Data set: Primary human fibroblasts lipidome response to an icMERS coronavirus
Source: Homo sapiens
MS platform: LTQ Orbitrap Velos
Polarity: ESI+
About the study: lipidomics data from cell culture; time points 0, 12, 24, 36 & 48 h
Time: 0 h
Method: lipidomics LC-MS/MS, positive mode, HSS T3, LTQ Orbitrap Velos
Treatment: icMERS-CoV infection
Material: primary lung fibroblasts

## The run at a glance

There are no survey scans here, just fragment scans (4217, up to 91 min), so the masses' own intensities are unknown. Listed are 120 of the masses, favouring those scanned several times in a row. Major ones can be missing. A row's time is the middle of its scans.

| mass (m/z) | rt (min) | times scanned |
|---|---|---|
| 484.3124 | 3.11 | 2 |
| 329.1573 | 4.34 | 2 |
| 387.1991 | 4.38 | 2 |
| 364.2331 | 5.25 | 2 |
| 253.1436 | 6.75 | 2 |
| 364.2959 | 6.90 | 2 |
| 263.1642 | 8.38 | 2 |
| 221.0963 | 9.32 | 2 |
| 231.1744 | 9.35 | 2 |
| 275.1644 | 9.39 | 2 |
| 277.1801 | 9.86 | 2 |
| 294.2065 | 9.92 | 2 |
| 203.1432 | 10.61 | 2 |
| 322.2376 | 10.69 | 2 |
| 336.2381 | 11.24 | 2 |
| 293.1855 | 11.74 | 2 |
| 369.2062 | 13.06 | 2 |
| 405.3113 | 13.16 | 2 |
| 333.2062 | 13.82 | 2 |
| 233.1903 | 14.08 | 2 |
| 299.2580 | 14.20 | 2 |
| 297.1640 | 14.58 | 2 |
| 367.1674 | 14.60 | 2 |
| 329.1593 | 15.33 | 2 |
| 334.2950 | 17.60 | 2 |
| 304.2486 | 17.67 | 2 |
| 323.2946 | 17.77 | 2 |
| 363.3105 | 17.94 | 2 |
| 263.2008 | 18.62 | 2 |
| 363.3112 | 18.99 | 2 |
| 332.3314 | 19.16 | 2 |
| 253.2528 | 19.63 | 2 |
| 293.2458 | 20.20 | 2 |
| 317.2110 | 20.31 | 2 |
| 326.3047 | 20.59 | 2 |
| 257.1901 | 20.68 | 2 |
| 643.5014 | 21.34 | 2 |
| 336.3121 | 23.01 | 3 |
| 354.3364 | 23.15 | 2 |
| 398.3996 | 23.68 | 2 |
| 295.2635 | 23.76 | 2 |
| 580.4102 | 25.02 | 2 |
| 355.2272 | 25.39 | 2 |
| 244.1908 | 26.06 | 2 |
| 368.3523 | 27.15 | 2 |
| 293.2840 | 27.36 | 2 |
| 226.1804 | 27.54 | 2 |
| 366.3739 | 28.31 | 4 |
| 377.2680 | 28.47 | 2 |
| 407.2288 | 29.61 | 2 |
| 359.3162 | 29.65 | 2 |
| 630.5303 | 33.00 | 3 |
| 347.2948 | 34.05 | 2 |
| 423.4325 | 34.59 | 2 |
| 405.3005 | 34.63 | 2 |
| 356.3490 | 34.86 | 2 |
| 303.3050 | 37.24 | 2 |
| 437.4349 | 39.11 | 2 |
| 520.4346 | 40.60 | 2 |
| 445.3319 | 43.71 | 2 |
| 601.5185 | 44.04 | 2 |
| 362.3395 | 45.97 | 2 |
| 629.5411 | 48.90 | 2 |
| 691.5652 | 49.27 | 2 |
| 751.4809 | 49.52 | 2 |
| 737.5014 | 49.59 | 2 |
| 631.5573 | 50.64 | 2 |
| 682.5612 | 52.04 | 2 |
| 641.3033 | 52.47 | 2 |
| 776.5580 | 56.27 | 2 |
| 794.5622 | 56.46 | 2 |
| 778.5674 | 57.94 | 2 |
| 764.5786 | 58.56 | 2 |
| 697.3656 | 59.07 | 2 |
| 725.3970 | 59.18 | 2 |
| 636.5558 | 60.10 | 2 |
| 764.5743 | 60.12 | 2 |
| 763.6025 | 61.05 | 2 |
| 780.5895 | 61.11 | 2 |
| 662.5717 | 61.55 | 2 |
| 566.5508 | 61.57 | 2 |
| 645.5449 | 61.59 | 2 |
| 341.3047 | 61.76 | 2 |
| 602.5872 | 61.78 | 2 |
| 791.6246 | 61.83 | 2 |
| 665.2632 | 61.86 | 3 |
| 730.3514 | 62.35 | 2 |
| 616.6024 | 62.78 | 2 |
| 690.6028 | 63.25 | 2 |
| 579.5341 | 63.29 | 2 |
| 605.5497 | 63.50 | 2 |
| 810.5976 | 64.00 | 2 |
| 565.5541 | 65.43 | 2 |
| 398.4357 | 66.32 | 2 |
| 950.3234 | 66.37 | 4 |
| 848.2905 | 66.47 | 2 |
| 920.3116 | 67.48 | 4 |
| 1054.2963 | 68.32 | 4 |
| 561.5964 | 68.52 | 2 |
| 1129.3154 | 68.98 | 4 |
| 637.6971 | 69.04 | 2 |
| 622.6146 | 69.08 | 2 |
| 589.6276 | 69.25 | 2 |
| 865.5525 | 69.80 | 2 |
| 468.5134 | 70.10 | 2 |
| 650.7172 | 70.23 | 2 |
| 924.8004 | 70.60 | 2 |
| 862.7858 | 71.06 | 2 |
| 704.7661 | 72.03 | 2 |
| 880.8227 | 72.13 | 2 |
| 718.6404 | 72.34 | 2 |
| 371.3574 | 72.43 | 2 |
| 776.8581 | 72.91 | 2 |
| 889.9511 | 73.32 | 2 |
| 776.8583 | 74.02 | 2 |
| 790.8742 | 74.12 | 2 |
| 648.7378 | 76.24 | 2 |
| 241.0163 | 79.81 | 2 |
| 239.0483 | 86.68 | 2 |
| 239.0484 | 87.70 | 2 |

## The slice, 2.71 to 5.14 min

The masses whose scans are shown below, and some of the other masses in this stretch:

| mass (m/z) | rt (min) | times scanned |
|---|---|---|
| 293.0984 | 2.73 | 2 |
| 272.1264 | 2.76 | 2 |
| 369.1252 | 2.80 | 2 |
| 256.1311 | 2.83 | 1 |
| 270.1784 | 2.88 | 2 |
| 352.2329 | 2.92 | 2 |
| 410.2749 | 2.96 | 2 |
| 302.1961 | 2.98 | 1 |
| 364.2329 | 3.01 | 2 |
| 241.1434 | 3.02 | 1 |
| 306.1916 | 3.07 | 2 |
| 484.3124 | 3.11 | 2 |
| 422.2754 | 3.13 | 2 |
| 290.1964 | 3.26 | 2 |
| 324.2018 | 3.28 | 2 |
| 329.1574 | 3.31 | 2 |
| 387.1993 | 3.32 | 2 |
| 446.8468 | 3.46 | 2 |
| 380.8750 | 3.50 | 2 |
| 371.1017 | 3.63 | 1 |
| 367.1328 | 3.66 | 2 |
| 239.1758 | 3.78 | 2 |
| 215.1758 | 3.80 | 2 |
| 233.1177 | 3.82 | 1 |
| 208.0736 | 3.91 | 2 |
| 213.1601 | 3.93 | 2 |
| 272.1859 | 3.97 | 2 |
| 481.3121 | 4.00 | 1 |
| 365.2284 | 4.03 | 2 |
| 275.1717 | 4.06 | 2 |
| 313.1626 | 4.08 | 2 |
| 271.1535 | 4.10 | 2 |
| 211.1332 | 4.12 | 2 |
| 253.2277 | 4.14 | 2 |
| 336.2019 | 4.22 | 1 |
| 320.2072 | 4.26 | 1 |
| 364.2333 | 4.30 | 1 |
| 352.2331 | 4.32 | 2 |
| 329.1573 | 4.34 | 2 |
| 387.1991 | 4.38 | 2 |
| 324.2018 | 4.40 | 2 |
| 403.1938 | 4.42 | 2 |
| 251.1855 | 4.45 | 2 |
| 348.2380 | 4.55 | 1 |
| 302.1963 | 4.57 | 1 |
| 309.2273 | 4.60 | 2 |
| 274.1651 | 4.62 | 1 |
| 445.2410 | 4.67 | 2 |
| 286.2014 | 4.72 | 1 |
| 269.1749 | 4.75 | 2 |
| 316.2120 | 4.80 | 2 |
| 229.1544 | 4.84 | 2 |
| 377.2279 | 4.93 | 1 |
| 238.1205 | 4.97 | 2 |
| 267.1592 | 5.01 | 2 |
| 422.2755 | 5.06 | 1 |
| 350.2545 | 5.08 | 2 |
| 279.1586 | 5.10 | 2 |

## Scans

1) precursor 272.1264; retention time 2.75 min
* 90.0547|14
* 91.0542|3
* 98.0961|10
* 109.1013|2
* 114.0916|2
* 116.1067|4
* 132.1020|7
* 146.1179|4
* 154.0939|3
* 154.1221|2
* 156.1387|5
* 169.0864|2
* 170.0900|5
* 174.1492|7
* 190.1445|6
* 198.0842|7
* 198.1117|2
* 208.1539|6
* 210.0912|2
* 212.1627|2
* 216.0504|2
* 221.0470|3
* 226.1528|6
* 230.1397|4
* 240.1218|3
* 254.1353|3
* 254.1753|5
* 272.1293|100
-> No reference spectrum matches. No formula scored well. Mass differences fit H3PO4 to 174.1492. Low-mass fragments fit 174.1492 C9H20NO2+, 169.0864 C9H13O3+, 146.1179 C7H16NO2+, 132.1020 C6H14NO2+, 114.0916 C6H12NO+, 109.1013 C8H13+, 98.0961 C6H12N+, 91.0542 C7H7+, 90.0547 C3H8NO2+.

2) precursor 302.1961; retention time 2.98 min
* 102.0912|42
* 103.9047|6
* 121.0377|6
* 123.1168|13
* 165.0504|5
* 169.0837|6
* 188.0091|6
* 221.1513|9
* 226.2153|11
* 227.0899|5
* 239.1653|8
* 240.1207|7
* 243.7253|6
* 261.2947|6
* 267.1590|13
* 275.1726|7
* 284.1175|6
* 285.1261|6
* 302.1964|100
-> Composition C15H28NO5+; not identified further.
Peak formulas, by exact mass:
- 102.0912: C5H12NO+
- 123.1168: C9H15+ (C6H13NO5 lost)
- 239.1653: C14H23O3+ (CH5NO2 lost)
- 267.1590: C15H23O4+ (H2O + NH3 lost)
- 302.1964: precursor

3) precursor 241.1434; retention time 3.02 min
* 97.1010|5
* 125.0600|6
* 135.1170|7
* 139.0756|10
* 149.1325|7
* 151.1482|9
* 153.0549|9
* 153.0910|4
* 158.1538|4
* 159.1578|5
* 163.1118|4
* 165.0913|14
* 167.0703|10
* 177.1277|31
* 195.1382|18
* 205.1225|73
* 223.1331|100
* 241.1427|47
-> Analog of Loliolide (CC1(C)CC(O)CC2(C)OC(=O)C=C12); mass difference +44.0262, +C2H4O. Likely C13H20O4, observed as [M+H]+. The scaffold is a hypothesis.
Peak formulas, by exact mass:
- 135.1170: C10H15+ (C3H6O4 lost)
- 139.0756: C8H11O2+ (C5H10O2 lost)
- 153.0910: C9H13O2+ (C4H8O2 lost)
- 163.1118: C11H15O+ (C2H6O3 lost)
- 165.0913: C10H13O2+ (C3H8O2 lost)
- 167.0703: C9H11O3+ (C4H10O lost)
- 177.1277: C12H17O+ (CH2O2 + H2O lost)
- 195.1382: C12H19O2+ (CH2O2 lost)
- 205.1225: C13H17O2+ (2 H2O lost)
- 223.1331: C13H19O3+ (H2O lost)
- 241.1427: precursor

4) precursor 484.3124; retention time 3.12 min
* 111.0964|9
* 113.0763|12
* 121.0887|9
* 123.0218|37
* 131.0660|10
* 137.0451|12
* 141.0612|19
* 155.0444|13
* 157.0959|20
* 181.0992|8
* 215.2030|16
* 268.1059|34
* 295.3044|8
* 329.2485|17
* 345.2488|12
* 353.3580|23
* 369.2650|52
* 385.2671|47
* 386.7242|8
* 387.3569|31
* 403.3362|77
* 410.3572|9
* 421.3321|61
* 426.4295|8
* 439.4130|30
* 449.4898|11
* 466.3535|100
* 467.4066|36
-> Ion formula probably C22H46NO10+. This scan alone may not settle the call. Much of the strong signal is not assigned to this ion.

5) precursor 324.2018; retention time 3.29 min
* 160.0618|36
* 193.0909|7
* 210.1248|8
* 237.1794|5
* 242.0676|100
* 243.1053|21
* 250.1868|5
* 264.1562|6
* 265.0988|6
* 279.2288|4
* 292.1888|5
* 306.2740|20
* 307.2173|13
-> Ion formula probably C14H30NO7+. This ion alone may not settle the call. Much of the strong signal is not assigned to this ion.

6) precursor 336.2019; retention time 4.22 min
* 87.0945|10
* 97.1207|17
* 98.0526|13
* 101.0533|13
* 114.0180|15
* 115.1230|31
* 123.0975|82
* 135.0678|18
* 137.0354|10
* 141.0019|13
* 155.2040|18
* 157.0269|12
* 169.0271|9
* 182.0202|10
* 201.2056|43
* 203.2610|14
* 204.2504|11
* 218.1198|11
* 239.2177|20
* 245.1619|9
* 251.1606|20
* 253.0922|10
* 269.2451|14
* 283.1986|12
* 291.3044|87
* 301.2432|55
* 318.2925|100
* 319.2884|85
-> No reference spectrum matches. No formula scored well. Low-mass fragments fit 115.1230 C6H15N2+, 114.0180 C4H4NO3+.

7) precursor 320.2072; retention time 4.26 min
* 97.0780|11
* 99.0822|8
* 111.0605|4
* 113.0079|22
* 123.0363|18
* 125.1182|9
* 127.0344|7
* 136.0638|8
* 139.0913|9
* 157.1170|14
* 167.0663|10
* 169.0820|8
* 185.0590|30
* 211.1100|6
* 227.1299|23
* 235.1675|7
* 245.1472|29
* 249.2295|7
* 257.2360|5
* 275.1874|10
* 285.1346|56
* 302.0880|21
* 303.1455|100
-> Ion formula probably C15H30NO6+. This scan alone may not settle the call. Much of the strong signal is not assigned to this ion.

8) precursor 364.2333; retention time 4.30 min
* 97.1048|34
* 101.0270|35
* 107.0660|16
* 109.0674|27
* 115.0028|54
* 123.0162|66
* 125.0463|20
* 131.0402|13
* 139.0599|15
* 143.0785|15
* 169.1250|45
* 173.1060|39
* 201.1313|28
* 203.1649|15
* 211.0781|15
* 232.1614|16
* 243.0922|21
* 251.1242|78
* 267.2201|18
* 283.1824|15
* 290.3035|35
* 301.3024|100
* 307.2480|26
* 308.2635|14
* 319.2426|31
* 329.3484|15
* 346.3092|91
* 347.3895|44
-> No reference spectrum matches. No formula scored well. Low-mass fragments fit 115.0028 C4H3O4+.

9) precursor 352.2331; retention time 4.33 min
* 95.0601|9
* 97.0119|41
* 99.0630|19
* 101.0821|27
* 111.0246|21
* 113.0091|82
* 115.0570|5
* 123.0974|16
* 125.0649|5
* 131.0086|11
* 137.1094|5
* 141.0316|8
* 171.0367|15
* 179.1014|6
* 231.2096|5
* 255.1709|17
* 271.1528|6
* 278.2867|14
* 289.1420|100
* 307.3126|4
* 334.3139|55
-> Composition C16H34NO7+; not identified further. This scan alone may not settle the call. Much of the strong signal is not assigned to this ion.

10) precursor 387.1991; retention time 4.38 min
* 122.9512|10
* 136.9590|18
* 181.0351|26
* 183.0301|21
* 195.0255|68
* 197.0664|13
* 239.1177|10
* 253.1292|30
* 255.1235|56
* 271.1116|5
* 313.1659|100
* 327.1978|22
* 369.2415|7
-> Likely formula C17H32O8 ([M+Na]+, ion C17H32NaO8+). This scan alone may not settle the call.
Peak formulas, by exact mass:
- 181.0351: C5H9O7+
- 197.0664: C6H13O7+ (C11H19NaO lost)
- 253.1292: C10H21O7+ (C7H11NaO lost)
- 313.1659: C16H25O6+

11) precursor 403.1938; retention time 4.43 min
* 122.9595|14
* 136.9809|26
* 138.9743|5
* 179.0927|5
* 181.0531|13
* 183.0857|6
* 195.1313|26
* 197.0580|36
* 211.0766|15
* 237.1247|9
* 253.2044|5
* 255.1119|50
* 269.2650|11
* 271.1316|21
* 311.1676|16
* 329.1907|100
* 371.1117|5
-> Ion formula probably C17H32NaO9+. This scan alone may not settle the call.

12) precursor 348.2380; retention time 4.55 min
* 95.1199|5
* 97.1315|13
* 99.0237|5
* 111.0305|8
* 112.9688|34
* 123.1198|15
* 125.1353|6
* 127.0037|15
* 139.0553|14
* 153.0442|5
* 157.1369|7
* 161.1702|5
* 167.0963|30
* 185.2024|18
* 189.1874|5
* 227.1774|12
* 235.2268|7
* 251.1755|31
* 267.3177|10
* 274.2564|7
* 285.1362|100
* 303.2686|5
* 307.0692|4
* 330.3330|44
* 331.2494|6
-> Ion formula probably C17H34NO6+. This scan alone may not settle the call. Much of the strong signal is not assigned to this ion.

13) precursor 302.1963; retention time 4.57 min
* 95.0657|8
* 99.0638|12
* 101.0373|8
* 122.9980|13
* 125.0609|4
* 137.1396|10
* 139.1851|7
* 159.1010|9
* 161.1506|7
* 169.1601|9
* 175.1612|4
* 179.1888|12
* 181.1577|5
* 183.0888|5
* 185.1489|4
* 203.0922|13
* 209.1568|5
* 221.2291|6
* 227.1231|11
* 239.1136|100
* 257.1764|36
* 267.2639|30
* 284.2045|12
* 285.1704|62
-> Ion formula probably C15H28NO5+. This scan alone may not settle the call.

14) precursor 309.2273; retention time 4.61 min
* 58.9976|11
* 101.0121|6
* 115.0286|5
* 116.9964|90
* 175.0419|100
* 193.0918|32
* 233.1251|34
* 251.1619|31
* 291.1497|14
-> Composition C15H33O6+; not identified further. This scan alone may not settle the call. Much of the strong signal is not assigned to this ion.

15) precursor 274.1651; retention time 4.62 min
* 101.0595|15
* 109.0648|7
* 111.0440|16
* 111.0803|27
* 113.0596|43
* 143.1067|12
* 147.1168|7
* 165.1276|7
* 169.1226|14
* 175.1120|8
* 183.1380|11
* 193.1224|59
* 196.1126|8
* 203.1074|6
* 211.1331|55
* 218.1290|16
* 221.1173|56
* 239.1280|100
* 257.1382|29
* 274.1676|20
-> Composition C13H24NO5+; not identified further.
Peak formulas, by exact mass:
- 101.0595: C5H9O2+ (C8H15NO3 lost)
- 109.0648: C7H9O+ (C6H15NO4 lost)
- 111.0440: C6H7O2+ (C7H17NO3 lost)
- 111.0803: C7H11O+ (C6H13NO4 lost)
- 113.0596: C6H9O2+ (C7H15NO3 lost)
- 143.1067: C8H15O2+ (C5H9NO3 lost)
- 147.1168: C11H15+
- 165.1276: C11H17O+ (C2H7NO4 lost)
- 169.1226: C10H17O2+ (C3H7NO3 lost)
- 175.1120: C12H15O+
- 183.1380: C11H19O2+ (C2H5NO3 lost)
- 193.1224: C12H17O2+
- 203.1074: C13H15O2+
- 211.1331: C12H19O3+ (CH5NO2 lost)
- 221.1173: C13H17O3+ (2 H2O + NH3 lost)
- 239.1280: C13H19O4+ (H2O + NH3 lost)
- 257.1382: C13H21O5+ (NH3 lost)
- 274.1676: precursor

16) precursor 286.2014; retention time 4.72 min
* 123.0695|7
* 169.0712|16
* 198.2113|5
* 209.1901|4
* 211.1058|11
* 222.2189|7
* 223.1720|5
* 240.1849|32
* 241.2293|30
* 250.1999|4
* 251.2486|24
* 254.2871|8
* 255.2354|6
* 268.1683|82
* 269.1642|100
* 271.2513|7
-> Ion formula probably C15H28NO4+. This ion alone may not settle the call.

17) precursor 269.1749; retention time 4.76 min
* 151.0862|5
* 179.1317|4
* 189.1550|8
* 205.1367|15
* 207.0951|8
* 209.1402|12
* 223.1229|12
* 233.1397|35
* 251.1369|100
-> Composition C15H25O4+; not identified further. This scan alone may not settle the call. Much of the strong signal is not assigned to this ion.

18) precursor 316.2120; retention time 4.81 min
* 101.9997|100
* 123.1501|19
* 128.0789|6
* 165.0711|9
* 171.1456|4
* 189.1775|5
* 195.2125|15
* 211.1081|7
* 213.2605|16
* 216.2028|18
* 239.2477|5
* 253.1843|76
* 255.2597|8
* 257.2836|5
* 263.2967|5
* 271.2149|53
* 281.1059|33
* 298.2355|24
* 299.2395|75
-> Composition C16H30NO5+; not identified further. This scan alone may not settle the call. Much of the strong signal is not assigned to this ion.

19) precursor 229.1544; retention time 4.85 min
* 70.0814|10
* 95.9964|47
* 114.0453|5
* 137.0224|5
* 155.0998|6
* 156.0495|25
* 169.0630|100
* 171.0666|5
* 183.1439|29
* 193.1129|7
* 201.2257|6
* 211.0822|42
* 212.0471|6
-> Composition C11H21N2O3+; not identified further. This scan alone may not settle the call. Much of the strong signal is not assigned to this ion.

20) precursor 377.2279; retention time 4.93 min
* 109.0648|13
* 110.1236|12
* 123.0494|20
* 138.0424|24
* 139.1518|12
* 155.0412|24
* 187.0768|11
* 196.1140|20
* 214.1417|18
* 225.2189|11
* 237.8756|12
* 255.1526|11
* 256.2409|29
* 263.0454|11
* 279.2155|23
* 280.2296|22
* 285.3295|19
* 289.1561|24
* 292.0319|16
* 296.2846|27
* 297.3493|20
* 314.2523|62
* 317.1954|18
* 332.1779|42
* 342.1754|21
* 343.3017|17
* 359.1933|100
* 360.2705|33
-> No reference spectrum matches. No formula scored well. Low-mass fragments fit 109.0648 C7H9O+.

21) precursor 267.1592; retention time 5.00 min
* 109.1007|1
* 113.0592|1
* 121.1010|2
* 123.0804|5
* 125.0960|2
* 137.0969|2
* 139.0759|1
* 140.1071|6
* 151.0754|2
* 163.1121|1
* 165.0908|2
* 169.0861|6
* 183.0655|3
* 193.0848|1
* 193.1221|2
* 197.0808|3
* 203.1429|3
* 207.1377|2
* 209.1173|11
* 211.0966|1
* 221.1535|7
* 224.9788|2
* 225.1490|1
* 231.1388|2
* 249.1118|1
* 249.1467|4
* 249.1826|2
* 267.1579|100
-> Likely formula C15H22O4 ([M+H]+, ion C15H23O4+).
Peak formulas, by exact mass:
- 109.1007: C8H13+ (C7H10O4 lost)
- 113.0592: C6H9O2+ (C9H14O2 lost)
- 121.1010: C9H13+ (C6H10O4 lost)
- 123.0804: C8H11O+ (C7H12O3 lost)
- 125.0960: C8H13O+ (C7H10O3 lost)
- 137.0969: C9H13O+ (C6H10O3 lost)
- 139.0759: C8H11O2+ (C7H12O2 lost)
- 151.0754: C9H11O2+ (C6H12O2 lost)
- 163.1121: C11H15O+ (C4H8O3 lost)
- 165.0908: C10H13O2+ (C5H10O2 lost)
- 169.0861: C9H13O3+ (C6H10O lost)
- 183.0655: C9H11O4+ (C6H12 lost)
- 193.1221: C12H17O2+ (C3H6O2 lost)
- 197.0808: C10H13O4+ (C5H10 lost)
- 203.1429: C14H19O+ (CH2O2 + H2O lost)
- 207.1377: C13H19O2+ (C2H4O2 lost)
- 209.1173: C12H17O3+ (C3H6O lost)
- 211.0966: C11H15O4+ (C4H8 lost)
- 221.1535: C14H21O2+ (CH2O2 lost)
- 225.1490: C13H21O3+ (C2H2O lost)
- 231.1388: C15H19O2+ (2 H2O lost)
- 267.1579: precursor

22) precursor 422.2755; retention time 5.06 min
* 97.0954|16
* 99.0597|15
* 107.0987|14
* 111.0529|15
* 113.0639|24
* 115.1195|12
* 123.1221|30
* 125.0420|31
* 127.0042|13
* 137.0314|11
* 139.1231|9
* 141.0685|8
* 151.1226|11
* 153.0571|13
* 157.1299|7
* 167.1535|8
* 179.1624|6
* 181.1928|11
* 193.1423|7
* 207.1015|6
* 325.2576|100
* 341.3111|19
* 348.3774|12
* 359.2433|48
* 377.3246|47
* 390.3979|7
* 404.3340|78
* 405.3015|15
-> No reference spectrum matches. No formula scored well. Low-mass fragments fit 167.1535 C10H19N2+, 151.1226 C9H15N2+, 139.1231 C8H15N2+.

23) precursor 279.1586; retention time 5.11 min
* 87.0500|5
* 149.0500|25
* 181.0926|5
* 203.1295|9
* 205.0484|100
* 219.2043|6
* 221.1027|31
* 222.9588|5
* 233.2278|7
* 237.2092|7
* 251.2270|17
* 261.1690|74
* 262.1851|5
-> Composition C16H23O4+; not identified further. This scan alone may not settle the call. Much of the strong signal is not assigned to this ion.

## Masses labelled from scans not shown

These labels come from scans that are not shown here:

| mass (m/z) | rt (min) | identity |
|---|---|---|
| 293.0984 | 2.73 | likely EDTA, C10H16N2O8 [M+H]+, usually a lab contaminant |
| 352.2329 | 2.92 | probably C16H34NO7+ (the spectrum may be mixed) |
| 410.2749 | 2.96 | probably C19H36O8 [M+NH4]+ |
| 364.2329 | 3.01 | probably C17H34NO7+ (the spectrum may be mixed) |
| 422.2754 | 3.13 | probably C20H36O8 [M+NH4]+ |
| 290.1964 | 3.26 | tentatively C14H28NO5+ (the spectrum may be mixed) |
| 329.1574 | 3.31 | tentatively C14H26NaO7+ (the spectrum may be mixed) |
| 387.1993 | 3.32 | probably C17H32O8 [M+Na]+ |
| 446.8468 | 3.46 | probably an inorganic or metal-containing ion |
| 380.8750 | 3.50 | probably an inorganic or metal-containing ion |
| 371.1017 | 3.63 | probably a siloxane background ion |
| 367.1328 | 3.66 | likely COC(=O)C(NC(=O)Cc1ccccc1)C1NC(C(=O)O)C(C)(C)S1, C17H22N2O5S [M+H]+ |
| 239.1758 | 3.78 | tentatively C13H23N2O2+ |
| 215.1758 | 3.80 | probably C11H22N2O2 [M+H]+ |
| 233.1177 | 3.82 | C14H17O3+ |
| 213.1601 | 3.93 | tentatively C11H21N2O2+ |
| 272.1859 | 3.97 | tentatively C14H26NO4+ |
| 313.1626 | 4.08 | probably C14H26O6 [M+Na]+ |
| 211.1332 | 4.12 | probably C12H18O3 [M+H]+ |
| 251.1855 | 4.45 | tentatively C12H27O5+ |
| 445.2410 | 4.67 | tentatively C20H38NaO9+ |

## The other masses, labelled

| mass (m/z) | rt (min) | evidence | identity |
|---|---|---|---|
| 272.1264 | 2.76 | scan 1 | unknown |
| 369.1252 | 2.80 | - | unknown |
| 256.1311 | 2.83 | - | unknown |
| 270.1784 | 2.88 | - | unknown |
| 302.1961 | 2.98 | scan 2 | C15H28NO5+ |
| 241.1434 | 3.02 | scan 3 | probably C13H20O4 [M+H]+ |
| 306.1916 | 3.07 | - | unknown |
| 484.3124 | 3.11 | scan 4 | tentatively C22H46NO10+ (the spectrum may be mixed) |
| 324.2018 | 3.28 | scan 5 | tentatively C14H30NO7+ (the spectrum may be mixed) |
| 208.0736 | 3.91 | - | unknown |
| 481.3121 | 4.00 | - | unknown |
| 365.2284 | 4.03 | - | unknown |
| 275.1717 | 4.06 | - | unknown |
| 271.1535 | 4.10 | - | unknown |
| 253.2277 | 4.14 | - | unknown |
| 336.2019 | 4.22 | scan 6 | unknown |
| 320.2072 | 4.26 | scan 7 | tentatively C15H30NO6+ (the spectrum may be mixed) |
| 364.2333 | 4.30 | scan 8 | unknown |
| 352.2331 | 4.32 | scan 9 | probably C16H34NO7+ (the spectrum may be mixed) |
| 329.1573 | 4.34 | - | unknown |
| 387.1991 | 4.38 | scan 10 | probably C17H32O8 [M+Na]+ |
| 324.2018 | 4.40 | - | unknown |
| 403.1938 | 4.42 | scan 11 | tentatively C17H32NaO9+ |
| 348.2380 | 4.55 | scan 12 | tentatively C17H34NO6+ (the spectrum may be mixed) |
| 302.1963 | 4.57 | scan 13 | tentatively C15H28NO5+ |
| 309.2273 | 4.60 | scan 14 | probably C15H33O6+ (the spectrum may be mixed) |
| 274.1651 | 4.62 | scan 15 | C13H24NO5+ |
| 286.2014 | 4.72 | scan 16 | tentatively C15H28NO4+ |
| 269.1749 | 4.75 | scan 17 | probably C15H25O4+ (the spectrum may be mixed) |
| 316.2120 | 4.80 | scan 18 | probably C16H30NO5+ (the spectrum may be mixed) |
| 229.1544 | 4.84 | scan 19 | probably C11H21N2O3+ (the spectrum may be mixed) |
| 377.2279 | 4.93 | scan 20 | unknown |
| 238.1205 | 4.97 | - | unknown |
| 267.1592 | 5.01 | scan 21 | probably C15H22O4 [M+H]+ |
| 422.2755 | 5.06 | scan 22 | unknown |
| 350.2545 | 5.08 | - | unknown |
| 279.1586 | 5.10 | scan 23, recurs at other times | probably C16H23O4+ (the spectrum may be mixed) (perhaps background, or a peak's tail) |